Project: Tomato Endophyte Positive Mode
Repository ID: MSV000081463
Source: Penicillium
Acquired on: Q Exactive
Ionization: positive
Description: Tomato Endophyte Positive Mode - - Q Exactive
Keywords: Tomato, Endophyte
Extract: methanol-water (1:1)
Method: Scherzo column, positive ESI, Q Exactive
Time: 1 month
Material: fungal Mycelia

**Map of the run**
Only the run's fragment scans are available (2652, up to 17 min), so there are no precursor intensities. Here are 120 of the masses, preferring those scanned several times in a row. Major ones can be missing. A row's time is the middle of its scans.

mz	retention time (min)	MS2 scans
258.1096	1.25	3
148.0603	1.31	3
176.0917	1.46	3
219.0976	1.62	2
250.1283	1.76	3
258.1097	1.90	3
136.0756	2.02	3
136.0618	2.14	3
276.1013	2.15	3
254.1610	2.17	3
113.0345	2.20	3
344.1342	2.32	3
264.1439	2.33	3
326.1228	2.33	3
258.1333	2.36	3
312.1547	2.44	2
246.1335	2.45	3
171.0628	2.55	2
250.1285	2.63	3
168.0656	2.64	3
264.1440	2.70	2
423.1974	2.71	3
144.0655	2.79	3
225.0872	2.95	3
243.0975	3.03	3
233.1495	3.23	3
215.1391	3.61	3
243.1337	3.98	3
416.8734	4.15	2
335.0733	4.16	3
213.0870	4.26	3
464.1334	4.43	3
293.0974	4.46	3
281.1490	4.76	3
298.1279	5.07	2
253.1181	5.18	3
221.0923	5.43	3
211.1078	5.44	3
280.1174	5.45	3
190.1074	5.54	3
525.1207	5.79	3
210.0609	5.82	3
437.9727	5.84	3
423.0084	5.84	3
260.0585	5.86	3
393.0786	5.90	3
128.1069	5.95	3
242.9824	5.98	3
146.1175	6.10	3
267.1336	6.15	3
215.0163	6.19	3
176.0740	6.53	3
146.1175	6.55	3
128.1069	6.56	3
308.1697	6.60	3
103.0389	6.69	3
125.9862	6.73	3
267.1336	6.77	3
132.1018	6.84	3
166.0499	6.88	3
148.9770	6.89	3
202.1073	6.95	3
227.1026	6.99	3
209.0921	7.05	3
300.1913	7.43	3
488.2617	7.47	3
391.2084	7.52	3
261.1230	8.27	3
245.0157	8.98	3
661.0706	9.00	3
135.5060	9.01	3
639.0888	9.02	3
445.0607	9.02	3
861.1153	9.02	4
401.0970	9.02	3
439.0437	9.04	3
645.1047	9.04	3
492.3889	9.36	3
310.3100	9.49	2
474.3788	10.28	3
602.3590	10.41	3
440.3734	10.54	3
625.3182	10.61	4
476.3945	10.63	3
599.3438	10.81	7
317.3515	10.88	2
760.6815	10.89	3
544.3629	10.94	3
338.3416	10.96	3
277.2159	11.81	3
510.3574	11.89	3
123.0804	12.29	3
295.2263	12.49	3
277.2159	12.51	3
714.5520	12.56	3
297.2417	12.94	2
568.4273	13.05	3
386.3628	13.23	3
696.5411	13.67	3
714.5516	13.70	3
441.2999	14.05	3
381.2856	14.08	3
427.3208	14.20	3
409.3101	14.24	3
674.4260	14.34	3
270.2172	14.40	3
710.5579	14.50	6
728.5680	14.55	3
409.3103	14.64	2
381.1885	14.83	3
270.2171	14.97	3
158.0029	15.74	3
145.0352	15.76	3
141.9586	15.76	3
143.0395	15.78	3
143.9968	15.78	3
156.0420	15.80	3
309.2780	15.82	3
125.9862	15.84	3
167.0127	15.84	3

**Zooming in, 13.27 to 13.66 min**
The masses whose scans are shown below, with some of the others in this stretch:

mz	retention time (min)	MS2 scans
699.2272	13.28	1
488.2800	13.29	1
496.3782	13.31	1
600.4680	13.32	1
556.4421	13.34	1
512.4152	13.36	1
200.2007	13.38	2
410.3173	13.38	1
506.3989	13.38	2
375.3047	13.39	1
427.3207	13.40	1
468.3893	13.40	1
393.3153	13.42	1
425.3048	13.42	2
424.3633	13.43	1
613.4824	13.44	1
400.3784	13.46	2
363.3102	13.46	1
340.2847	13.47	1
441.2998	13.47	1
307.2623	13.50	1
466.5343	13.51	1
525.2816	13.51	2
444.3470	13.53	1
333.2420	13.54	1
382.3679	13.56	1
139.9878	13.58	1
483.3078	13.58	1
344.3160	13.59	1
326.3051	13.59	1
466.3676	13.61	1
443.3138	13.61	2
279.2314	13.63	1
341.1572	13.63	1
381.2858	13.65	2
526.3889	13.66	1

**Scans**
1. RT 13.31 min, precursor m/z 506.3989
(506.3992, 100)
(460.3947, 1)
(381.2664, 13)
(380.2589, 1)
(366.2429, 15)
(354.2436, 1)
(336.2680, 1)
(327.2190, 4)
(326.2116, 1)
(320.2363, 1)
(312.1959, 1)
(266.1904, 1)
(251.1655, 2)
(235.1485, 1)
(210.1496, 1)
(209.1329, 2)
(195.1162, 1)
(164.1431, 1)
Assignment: Best ion formula, uncertain: C34H52NO2+. Estimated probability 0.59.
Peak assignments:
- 164.1431 C11H18N+
- 195.1162 C15H15+
- 209.1329 C16H17+
- 210.1496 C12H20NO2+
- 235.1485 C18H19+
- 266.1904 C19H24N+
- 312.1959 C20H26NO2+
- 320.2363 C23H30N+
- 326.2116 C21H28NO2+
- 327.2190 C21H29NO2+•
- 336.2680 C24H34N+
- 354.2436 C23H32NO2+
- 366.2429 C24H32NO2+
- 380.2589 C25H34NO2+
- 381.2664 C25H35NO2+•
- 460.3947 C33H50N+
- 506.3992 C34H52NO2+ (precursor)

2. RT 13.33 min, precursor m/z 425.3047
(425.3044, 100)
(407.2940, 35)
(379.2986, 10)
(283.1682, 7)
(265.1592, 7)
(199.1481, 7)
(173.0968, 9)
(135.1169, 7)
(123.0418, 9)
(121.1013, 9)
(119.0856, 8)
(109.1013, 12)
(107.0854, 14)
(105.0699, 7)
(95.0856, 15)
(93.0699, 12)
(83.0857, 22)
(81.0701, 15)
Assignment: Composition C28H41O3+; not identified further. Estimated probability 1.00.
Peak assignments:
- 81.0701 C6H9+
- 83.0857 C6H11+
- 93.0699 C7H9+
- 95.0856 C7H11+
- 105.0699 C8H9+
- 107.0854 C8H11+
- 109.1013 C8H13+
- 119.0856 C9H11+
- 121.1013 C9H13+
- 135.1169 C10H15+
- 173.0968 C12H13O+
- 199.1481 C15H19+
- 265.1592 C19H21O+
- 283.1682 C19H23O2+
- 379.2986 C27H39O+
- 407.2940 C28H39O2+
- 425.3044 C28H41O3+ (precursor)

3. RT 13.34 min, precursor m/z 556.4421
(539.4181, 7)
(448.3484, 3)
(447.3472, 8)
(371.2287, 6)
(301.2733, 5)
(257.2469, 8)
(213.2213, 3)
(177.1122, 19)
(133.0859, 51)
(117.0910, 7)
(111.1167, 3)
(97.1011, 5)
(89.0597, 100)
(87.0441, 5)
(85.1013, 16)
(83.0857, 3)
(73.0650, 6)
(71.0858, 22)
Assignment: Tentatively Octaethylene glycol monododecyl ether, CCCCCCCCCCCCOCCOCCOCCOCCOCCOCCOCCOCCO or a related isomer (C28H58O9, [M+NH4]+). Estimated probability 0.58. Likely class: Organooxygen compounds.
Peak assignments:
- 71.0858 C5H11+
- 73.0650 C4H9O+
- 85.1013 C6H13+
- 87.0441 C4H7O2+
- 89.0597 C4H9O2+
- 97.1011 C7H13+
- 117.0910 C6H13O2+
- 133.0859 C6H13O3+
- 177.1122 C8H17O4+
- 257.2469 C16H33O2+
- 301.2733 C18H37O3+
- 371.2287 C16H35O9+

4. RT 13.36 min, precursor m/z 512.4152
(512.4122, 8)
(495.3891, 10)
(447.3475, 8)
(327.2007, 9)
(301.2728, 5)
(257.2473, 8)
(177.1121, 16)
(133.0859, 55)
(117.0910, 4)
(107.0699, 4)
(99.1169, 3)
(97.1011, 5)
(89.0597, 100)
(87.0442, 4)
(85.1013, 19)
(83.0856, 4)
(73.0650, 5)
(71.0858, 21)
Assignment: Tentatively Dodecylheptaglycol, CCCCCCCCCCCCOCCOCCOCCOCCOCCOCCOCCO or a related isomer (C26H54O8, [M+NH4]+). Estimated probability 0.70. Likely class: Organooxygen compounds.
Peak assignments:
- 71.0858 C5H11+
- 73.0650 C4H9O+
- 85.1013 C6H13+
- 87.0442 C4H7O2+
- 89.0597 C4H9O2+
- 97.1011 C7H13+
- 117.0910 C6H13O2+
- 133.0859 C6H13O3+
- 177.1121 C8H17O4+
- 257.2473 C16H33O2+
- 327.2007 C14H31O8+
- 495.3891 C26H55O8+
- 512.4122 C26H58NO8+ (precursor)

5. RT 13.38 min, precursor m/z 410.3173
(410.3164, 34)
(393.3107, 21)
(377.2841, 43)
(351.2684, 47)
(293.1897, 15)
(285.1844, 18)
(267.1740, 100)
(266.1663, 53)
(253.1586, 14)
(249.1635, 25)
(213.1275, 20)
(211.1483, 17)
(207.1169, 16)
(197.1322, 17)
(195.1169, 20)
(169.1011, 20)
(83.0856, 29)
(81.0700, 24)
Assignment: Formula candidates: C26H40N3O+, score 0.71. If right, neutral C26H39N3O, [M+H]+. Under C26H40N3O+: assigned ions: 351.2684 C25H35O+, 293.1897 C21H25O+, 267.1740 C19H23O+, 253.1586 C18H21O+, 249.1635 C19H21+, 213.1275 C15H17O+, 211.1483 C16H19+, 207.1169 C16H15+, 197.1322 C15H17+, 195.1169 C15H15+, 169.1011 C13H13+, 83.0856 C6H11+, 81.0700 C6H9+.

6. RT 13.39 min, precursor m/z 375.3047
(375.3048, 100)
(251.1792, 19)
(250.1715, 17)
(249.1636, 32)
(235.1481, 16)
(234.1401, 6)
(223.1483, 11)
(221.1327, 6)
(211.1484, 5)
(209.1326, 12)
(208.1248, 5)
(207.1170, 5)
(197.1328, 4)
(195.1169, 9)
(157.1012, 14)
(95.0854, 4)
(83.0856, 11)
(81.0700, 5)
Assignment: Composition C28H39+; not identified further. This scan alone may not settle the call. Estimated probability 0.90.
Peak assignments:
- 81.0700 C6H9+
- 83.0856 C6H11+
- 95.0854 C7H11+
- 157.1012 C12H13+
- 195.1169 C15H15+
- 197.1328 C15H17+
- 207.1170 C16H15+
- 208.1248 C16H16+•
- 209.1326 C16H17+
- 211.1484 C16H19+
- 221.1327 C17H17+
- 223.1483 C17H19+
- 234.1401 C18H18+•
- 235.1481 C18H19+
- 249.1636 C19H21+
- 250.1715 C19H22+•
- 251.1792 C19H23+
- 375.3048 C28H39+ (precursor)

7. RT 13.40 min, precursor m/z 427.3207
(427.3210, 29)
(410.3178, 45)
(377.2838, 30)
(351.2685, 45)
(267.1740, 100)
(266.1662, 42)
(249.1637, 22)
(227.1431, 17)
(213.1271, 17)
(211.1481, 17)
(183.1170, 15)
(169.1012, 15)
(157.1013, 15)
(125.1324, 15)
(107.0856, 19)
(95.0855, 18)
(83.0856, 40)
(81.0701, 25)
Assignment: Composition C28H43O3+; not identified further. Estimated probability 0.97.
Peak assignments:
- 81.0701 C6H9+
- 83.0856 C6H11+
- 95.0855 C7H11+
- 107.0856 C8H11+
- 125.1324 C9H17+
- 157.1013 C12H13+
- 169.1012 C13H13+
- 183.1170 C14H15+
- 211.1481 C16H19+
- 213.1271 C15H17O+
- 227.1431 C16H19O+
- 266.1662 C19H22O+•
- 267.1740 C19H23O+
- 351.2685 C25H35O+
- 377.2838 C27H37O+
- 410.3178 C28H42O2+•
- 427.3210 C28H43O3+ (precursor)

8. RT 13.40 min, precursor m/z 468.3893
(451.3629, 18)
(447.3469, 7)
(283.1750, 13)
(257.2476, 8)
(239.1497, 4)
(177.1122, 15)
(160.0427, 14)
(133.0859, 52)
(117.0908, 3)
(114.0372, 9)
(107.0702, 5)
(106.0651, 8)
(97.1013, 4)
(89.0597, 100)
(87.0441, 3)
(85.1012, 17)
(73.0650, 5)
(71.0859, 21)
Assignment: Tentatively Hexaethylene glycol monododecyl ether, CCCCCCCCCCCCOCCOCCOCCOCCOCCOCCO or a related isomer (C24H50O7, [M+NH4]+). Estimated probability 0.54. Likely class: Organooxygen compounds.
Peak assignments:
- 71.0859 C5H11+
- 73.0650 C4H9O+
- 85.1012 C6H13+
- 97.1013 C7H13+
- 107.0702 C4H11O3+
- 239.1497 C10H23O6+
- 257.2476 C16H33O2+
- 283.1750 C12H27O7+
- 451.3629 C24H51O7+

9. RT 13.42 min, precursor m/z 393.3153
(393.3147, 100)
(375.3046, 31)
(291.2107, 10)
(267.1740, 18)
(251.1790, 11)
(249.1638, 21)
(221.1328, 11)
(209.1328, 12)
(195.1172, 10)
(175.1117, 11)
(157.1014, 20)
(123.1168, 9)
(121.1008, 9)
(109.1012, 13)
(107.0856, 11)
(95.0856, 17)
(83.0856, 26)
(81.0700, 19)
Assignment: Composition C28H41O+; not identified further. Estimated probability 0.99.
Peak assignments:
- 81.0700 C6H9+
- 83.0856 C6H11+
- 95.0856 C7H11+
- 107.0856 C8H11+
- 109.1012 C8H13+
- 121.1008 C9H13+
- 123.1168 C9H15+
- 157.1014 C12H13+
- 175.1117 C12H15O+
- 195.1172 C15H15+
- 209.1328 C16H17+
- 221.1328 C17H17+
- 249.1638 C19H21+
- 251.1790 C19H23+
- 267.1740 C19H23O+
- 291.2107 C22H27+
- 375.3046 C28H39+
- 393.3147 C28H41O+ (precursor)

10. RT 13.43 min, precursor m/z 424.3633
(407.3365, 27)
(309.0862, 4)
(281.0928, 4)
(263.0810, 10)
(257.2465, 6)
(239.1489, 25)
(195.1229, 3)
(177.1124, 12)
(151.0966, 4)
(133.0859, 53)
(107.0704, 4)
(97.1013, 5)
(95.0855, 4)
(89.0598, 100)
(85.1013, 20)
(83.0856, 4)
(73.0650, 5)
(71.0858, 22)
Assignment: Likely Laureth-5, CCCCCCCCCCCCOCCOCCOCCOCCOCCO or a close isomer (C22H46O6, [M+NH4]+). Estimated probability 0.80. Likely class: Organooxygen compounds.
Peak assignments:
- 71.0858 C5H11+
- 73.0650 C4H9O+
- 85.1013 C6H13+
- 97.1013 C7H13+
- 107.0704 C4H11O3+
- 151.0966 C6H15O4+
- 239.1489 C10H23O6+
- 407.3365 C22H47O6+

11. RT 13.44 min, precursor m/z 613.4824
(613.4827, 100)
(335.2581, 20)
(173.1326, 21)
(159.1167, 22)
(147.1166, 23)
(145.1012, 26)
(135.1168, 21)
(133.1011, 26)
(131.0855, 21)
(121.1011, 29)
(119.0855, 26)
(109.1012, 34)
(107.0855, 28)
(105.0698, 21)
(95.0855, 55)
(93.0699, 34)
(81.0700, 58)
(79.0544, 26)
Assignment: Likely formula C39H64O5 ([M+H]+, ion C39H65O5+). Estimated probability 0.95. Likely class: Glycerolipids.
Peak assignments:
- 79.0544 C6H7+
- 81.0700 C6H9+
- 93.0699 C7H9+
- 95.0855 C7H11+
- 105.0698 C8H9+
- 107.0855 C8H11+
- 109.1012 C8H13+
- 119.0855 C9H11+
- 121.1011 C9H13+
- 131.0855 C10H11+
- 133.1011 C10H13+
- 135.1168 C10H15+
- 145.1012 C11H13+
- 147.1166 C11H15+
- 159.1167 C12H15+
- 173.1326 C13H17+
- 335.2581 C21H35O3+
- 613.4827 C39H65O5+ (precursor)

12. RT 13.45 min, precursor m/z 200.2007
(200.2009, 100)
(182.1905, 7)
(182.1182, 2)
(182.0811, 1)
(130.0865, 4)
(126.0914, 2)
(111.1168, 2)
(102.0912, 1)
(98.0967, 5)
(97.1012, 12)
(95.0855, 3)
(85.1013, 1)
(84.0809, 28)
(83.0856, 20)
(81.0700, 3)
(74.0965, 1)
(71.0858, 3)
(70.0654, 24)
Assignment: Likely formula C12H25NO ([M+H]+, ion C12H26NO+). Estimated probability 0.86.
Peak assignments:
- 70.0654 C4H8N+
- 71.0858 C5H11+
- 81.0700 C6H9+
- 83.0856 C6H11+
- 84.0809 C5H10N+
- 85.1013 C6H13+
- 95.0855 C7H11+
- 97.1012 C7H13+
- 98.0967 C6H12N+
- 102.0912 C5H12NO+
- 111.1168 C8H15+
- 182.1905 C12H24N+
- 200.2009 C12H26NO+ (precursor)

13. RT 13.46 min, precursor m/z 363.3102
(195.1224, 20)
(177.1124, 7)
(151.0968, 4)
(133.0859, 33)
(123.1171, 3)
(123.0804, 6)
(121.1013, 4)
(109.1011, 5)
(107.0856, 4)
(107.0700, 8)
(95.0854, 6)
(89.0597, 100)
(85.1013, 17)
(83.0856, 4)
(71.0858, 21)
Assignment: Tentatively 3,6,9,12-Tetraoxatetracosan-1-ol, CCCCCCCCCCCCOCCOCCOCCOCCO or a related isomer (C20H42O5, [M+H]+). Estimated probability 0.58. Likely class: Organooxygen compounds.
Ranked candidates for C20H42O5 [M+H]+:
- 3,6,9,12-Tetraoxatetracosan-1-ol, CCCCCCCCCCCCOCCOCCOCCOCCO 30%
- 2-[2-[2-[2-(3-methylundecoxy)ethoxy]ethoxy]ethoxy]ethanol, CCCCCCCCC(C)CCOCCOCCOCCOCCO 3%
- other 67%
Peak assignments:
- 71.0858 C5H11+
- 85.1013 C6H13+
- 95.0854 C7H11+
- 107.0700 C4H11O3+
- 109.1011 C8H13+
- 123.0804 C8H11O+
- 195.1224 C8H19O5+

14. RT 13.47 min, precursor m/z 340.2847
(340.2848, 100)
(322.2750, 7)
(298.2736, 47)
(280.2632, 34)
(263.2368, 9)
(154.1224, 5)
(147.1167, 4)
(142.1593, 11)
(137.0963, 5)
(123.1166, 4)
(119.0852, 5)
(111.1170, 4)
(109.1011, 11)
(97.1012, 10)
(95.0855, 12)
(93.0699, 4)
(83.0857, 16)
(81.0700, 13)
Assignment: Composition C20H38NO3+; not identified further. Estimated probability 1.00.
Peak assignments:
- 81.0700 C6H9+
- 83.0857 C6H11+
- 93.0699 C7H9+
- 95.0855 C7H11+
- 97.1012 C7H13+
- 109.1011 C8H13+
- 111.1170 C8H15+
- 119.0852 C9H11+
- 123.1166 C9H15+
- 137.0963 C9H13O+
- 142.1593 C9H20N+
- 147.1167 C11H15+
- 154.1224 C9H16NO+
- 263.2368 C18H31O+
- 280.2632 C18H34NO+
- 298.2736 C18H36NO2+
- 322.2750 C20H36NO2+
- 340.2848 C20H38NO3+ (precursor)

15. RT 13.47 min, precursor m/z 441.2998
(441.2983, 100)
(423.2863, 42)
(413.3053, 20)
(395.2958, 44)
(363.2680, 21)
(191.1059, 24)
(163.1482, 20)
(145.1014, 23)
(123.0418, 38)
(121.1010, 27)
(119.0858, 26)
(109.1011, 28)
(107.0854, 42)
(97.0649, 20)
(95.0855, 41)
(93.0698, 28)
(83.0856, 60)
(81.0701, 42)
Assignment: Composition C28H41O4+; not identified further. Estimated probability 0.97.
Peak assignments:
- 81.0701 C6H9+
- 83.0856 C6H11+
- 93.0698 C7H9+
- 95.0855 C7H11+
- 97.0649 C6H9O+
- 107.0854 C8H11+
- 109.1011 C8H13+
- 119.0858 C9H11+
- 121.1010 C9H13+
- 145.1014 C11H13+
- 163.1482 C12H19+
- 191.1059 C12H15O2+
- 363.2680 C26H35O+
- 395.2958 C27H39O2+
- 413.3053 C27H41O3+
- 441.2983 C28H41O4+ (precursor)

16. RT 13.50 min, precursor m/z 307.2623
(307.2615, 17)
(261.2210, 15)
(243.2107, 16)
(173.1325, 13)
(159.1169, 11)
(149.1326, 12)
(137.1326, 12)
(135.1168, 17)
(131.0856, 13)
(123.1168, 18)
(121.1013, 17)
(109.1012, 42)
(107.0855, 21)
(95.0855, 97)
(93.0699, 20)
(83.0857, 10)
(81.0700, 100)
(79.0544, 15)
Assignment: Likely formula C20H34O2 ([M+H]+, ion C20H35O2+). Estimated probability 0.97. Likely class: Fatty Acyls.
Peak assignments:
- 79.0544 C6H7+
- 81.0700 C6H9+
- 83.0857 C6H11+
- 93.0699 C7H9+
- 95.0855 C7H11+
- 107.0855 C8H11+
- 109.1012 C8H13+
- 121.1013 C9H13+
- 123.1168 C9H15+
- 131.0856 C10H11+
- 135.1168 C10H15+
- 137.1326 C10H17+
- 149.1326 C11H17+
- 159.1169 C12H15+
- 243.2107 C18H27+
- 261.2210 C18H29O+
- 307.2615 C20H35O2+ (precursor)

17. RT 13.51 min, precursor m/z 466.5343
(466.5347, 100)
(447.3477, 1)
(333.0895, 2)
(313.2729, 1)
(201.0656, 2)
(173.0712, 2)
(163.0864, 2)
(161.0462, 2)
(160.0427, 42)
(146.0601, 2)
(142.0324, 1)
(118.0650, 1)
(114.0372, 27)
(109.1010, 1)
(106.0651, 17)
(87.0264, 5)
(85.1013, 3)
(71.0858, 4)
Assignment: Best ion formula, uncertain: C32H68N+. This scan alone may not settle the call.

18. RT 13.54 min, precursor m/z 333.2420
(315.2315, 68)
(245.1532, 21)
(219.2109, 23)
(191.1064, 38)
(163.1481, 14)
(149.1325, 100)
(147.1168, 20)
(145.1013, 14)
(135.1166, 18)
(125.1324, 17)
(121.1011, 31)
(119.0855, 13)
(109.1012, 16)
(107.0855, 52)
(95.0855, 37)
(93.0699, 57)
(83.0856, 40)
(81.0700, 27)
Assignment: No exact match. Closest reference: FA 18:3;O ([M+H-H2O]+ 277.2162), shifted by +56.0262 (+C3H4O). 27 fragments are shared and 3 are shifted. That gives C21H33O3+. The scaffold is a hypothesis.
Peak assignments:
- 81.0700 C6H9+
- 83.0856 C6H11+
- 93.0699 C7H9+
- 95.0855 C7H11+
- 107.0855 C8H11+
- 109.1012 C8H13+
- 119.0855 C9H11+
- 121.1011 C9H13+
- 135.1166 C10H15+
- 145.1013 C11H13+
- 147.1168 C11H15+
- 149.1325 C11H17+
- 163.1481 C12H19+
- 315.2315 C21H31O2+

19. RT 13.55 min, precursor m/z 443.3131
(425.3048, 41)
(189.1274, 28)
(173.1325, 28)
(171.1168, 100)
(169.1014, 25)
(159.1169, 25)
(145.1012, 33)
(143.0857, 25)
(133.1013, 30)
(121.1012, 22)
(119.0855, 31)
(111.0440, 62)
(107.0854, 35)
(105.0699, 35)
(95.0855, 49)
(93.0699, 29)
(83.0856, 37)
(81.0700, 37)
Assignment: Fragments with one fitting formula: 173.1325 C13H17+, 171.1168 C13H15+, 169.1014 C13H13+, 159.1169 C12H15+, 145.1012 C11H13+, 143.0857 C11H11+, 133.1013 C10H13+, 121.1012 C9H13+, 119.0855 C9H11+, 111.0440 C6H7O2+, 107.0854 C8H11+, 105.0699 C8H9+, 95.0855 C7H11+, 93.0699 C7H9+, 83.0856 C6H11+, 81.0700 C6H9+. Formula candidates: C26H44NaO4+, score 0.44; C23H43N2O6+, score 0.13.

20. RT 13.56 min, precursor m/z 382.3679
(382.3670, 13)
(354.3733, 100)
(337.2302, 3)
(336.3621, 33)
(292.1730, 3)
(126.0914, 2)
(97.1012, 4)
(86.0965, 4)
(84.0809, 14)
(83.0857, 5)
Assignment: Composition C24H48NO2+; not identified further. Estimated probability 0.99.
Peak assignments:
- 83.0857 C6H11+
- 84.0809 C5H10N+
- 97.1012 C7H13+
- 336.3621 C23H46N+
- 354.3733 C23H48NO+
- 382.3670 C24H48NO2+ (precursor)

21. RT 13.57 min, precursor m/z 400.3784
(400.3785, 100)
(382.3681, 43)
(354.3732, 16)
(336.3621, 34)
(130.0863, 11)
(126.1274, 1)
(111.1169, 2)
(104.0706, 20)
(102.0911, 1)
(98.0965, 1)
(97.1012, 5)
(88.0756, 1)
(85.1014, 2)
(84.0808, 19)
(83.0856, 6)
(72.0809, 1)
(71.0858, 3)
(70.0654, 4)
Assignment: Likely formula C24H49NO3 ([M+H]+, ion C24H50NO3+). Estimated probability 0.99. Likely class: Carboxylic acids and derivatives.
Peak assignments:
- 70.0654 C4H8N+
- 71.0858 C5H11+
- 83.0856 C6H11+
- 84.0808 C5H10N+
- 85.1014 C6H13+
- 97.1012 C7H13+
- 104.0706 C4H10NO2+
- 111.1169 C8H15+
- 130.0863 C6H12NO2+
- 336.3621 C23H46N+
- 354.3732 C23H48NO+
- 382.3681 C24H48NO2+
- 400.3785 C24H50NO3+ (precursor)

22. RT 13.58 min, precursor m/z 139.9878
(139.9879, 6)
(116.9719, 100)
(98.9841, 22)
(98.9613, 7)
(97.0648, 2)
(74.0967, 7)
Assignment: Reads as inorganic or metal-containing ion. Estimated probability 0.80.

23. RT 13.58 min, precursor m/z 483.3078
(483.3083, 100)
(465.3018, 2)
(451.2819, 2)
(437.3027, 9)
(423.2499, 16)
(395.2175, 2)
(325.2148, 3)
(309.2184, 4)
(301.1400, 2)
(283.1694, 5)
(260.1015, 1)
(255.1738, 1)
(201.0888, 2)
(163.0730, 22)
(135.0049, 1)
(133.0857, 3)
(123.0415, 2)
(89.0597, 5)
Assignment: Likely formula C28H44O5 ([M+Na]+, ion C28H44NaO5+). Estimated probability 0.81.
Peak assignments:
- 123.0415 C5H8NaO2+
- 135.0049 C5H4NaO3+
- 163.0730 C8H12NaO2+
- 201.0888 C11H14NaO2+
- 255.1738 C18H23O+
- 283.1694 C19H23O2+
- 301.1400 C16H22NaO4+
- 309.2184 C20H30NaO+
- 325.2148 C20H30NaO2+
- 423.2499 C25H36NaO4+
- 437.3027 C27H42NaO3+
- 451.2819 C27H40NaO4+
- 483.3083 C28H44NaO5+ (precursor)

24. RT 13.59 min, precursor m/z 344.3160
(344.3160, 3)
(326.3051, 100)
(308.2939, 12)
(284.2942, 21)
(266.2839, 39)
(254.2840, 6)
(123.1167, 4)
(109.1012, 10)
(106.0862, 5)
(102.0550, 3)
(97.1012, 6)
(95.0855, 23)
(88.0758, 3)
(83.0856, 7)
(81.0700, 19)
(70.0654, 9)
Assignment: A weak lead: Cer 20:0;O2, C20H41NO3, [M+H]+. Estimated probability 0.59.
Peak assignments:
- 70.0654 C4H8N+
- 81.0700 C6H9+
- 83.0856 C6H11+
- 95.0855 C7H11+
- 97.1012 C7H13+
- 106.0862 C4H12NO2+
- 109.1012 C8H13+
- 254.2840 C17H36N+
- 266.2839 C18H36N+
- 284.2942 C18H38NO+
- 308.2939 C20H38NO+
- 326.3051 C20H40NO2+
- 344.3160 C20H42NO3+ (precursor)

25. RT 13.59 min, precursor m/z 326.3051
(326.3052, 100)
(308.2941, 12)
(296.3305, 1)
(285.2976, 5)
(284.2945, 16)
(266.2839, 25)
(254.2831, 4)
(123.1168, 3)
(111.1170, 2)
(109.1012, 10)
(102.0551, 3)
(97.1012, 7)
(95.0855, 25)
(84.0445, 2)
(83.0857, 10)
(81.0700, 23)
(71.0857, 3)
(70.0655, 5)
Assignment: Comes out with scan 24, and together they fit one molecule, C20H41NO3, as [M+H]+ there and [M+H-H2O]+ here. That would make the ion C20H40NO2+.
Peak assignments:
- 70.0655 C4H8N+
- 71.0857 C5H11+
- 81.0700 C6H9+
- 83.0857 C6H11+
- 84.0445 C4H6NO+
- 95.0855 C7H11+
- 97.1012 C7H13+
- 102.0551 C4H8NO2+
- 109.1012 C8H13+
- 111.1170 C8H15+
- 123.1168 C9H15+
- 266.2839 C18H36N+
- 284.2945 C18H38NO+
- 308.2941 C20H38NO+
- 326.3052 C20H40NO2+ (precursor)

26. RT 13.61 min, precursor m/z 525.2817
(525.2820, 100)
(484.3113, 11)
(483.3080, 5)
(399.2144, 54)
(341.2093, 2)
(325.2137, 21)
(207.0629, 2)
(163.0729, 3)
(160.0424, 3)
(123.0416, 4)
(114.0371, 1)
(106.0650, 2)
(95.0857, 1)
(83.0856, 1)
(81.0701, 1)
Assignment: Best ion formula, uncertain: C29H42NaO7+. Estimated probability 0.64.
Peak assignments:
- 123.0416 C5H8NaO2+
- 163.0729 C8H12NaO2+
- 207.0629 C9H12NaO4+
- 325.2137 C20H30NaO2+
- 399.2144 C22H32NaO5+
- 525.2820 C29H42NaO7+ (precursor)

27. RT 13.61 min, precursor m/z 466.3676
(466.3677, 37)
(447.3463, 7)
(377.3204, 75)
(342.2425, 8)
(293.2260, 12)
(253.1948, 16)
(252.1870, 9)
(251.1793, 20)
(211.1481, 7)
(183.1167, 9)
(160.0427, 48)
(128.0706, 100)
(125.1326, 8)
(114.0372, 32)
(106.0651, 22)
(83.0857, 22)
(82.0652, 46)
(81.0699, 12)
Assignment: Fragments with one fitting formula: 128.0706 C6H10NO2+, 125.1326 C9H17+, 106.0651 C7H8N+, 83.0857 C6H11+, 82.0652 C5H8N+, 81.0699 C6H9+.

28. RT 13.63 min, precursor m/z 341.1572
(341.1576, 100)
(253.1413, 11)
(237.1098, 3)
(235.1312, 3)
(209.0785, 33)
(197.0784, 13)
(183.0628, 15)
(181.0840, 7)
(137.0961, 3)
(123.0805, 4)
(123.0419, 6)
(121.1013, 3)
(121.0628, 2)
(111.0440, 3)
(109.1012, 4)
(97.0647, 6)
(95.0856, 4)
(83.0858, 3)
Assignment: Best ion formula, uncertain: C15H26NaO7+. Estimated probability 0.60.
Peak assignments:
- 83.0858 C6H11+
- 95.0856 C7H11+
- 97.0647 C6H9O+
- 109.1012 C8H13+
- 111.0440 C6H7O2+
- 121.0628 C6H10NaO+
- 121.1013 C9H13+
- 123.0419 C5H8NaO2+
- 123.0805 C8H11O+
- 137.0961 C9H13O+
- 181.0840 C8H14NaO3+
- 183.0628 C7H12NaO4+
- 197.0784 C8H14NaO4+
- 209.0785 C9H14NaO4+
- 235.1312 C12H20NaO3+
- 237.1098 C11H18NaO4+
- 253.1413 C12H22NaO4+
- 341.1576 C15H26NaO7+ (precursor)

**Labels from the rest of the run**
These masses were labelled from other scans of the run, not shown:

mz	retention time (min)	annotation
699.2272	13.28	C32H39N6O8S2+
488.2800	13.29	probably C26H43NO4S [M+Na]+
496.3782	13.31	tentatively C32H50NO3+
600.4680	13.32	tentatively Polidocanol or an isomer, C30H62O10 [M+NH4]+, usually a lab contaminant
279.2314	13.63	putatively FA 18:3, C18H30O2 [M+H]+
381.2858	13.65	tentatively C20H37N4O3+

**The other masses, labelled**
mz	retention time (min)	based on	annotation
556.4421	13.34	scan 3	tentatively Octaethylene glycol monododecyl ether or an isomer, C28H58O9 [M+NH4]+, usually a lab contaminant
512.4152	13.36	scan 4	tentatively Dodecylheptaglycol or an isomer, C26H54O8 [M+NH4]+, usually a lab contaminant
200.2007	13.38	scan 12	probably C12H25NO [M+H]+
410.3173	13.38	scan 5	unknown
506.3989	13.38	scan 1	tentatively C34H52NO2+
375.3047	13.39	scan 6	probably C28H39+
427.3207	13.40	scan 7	C28H43O3+
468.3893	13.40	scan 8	tentatively Hexaethylene glycol monododecyl ether or an isomer, C24H50O7 [M+NH4]+, usually a lab contaminant
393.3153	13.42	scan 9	C28H41O+
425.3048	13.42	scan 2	C28H41O3+
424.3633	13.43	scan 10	likely Laureth-5 or an isomer, C22H46O6 [M+NH4]+, usually a lab contaminant
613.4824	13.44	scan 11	probably C39H64O5 [M+H]+
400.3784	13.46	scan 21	probably C24H49NO3 [M+H]+
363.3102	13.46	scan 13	tentatively 3,6,9,12-Tetraoxatetracosan-1-ol or an isomer, C20H42O5 [M+H]+, usually a lab contaminant
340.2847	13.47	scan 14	C20H38NO3+
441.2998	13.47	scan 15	C28H41O4+
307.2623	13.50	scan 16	probably C20H34O2 [M+H]+
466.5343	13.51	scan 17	tentatively C32H68N+
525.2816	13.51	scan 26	tentatively C29H42NaO7+
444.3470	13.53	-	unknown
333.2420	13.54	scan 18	C21H33O3+
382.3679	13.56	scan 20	C24H48NO2+
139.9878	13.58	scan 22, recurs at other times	probably an inorganic or metal-containing ion (perhaps background, or a peak's tail)
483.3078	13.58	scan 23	probably C28H44O5 [M+Na]+
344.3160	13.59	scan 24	tentatively Cer 20:0;O2, C20H41NO3 [M+H]+
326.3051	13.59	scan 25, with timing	probably [M+H-H2O]+ of the molecule that gives 344.3160 (tentatively Cer 20:0;O2)
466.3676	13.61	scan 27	unknown
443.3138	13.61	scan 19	unknown
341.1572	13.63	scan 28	tentatively C15H26NaO7+
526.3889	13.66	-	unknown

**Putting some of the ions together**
- At 13.59 min, 2 masses probably come from one molecule, tentatively Cer 20:0;O2 (C20H41NO3): 344.3160 [M+H]+ and 326.3051 [M+H-H2O]+.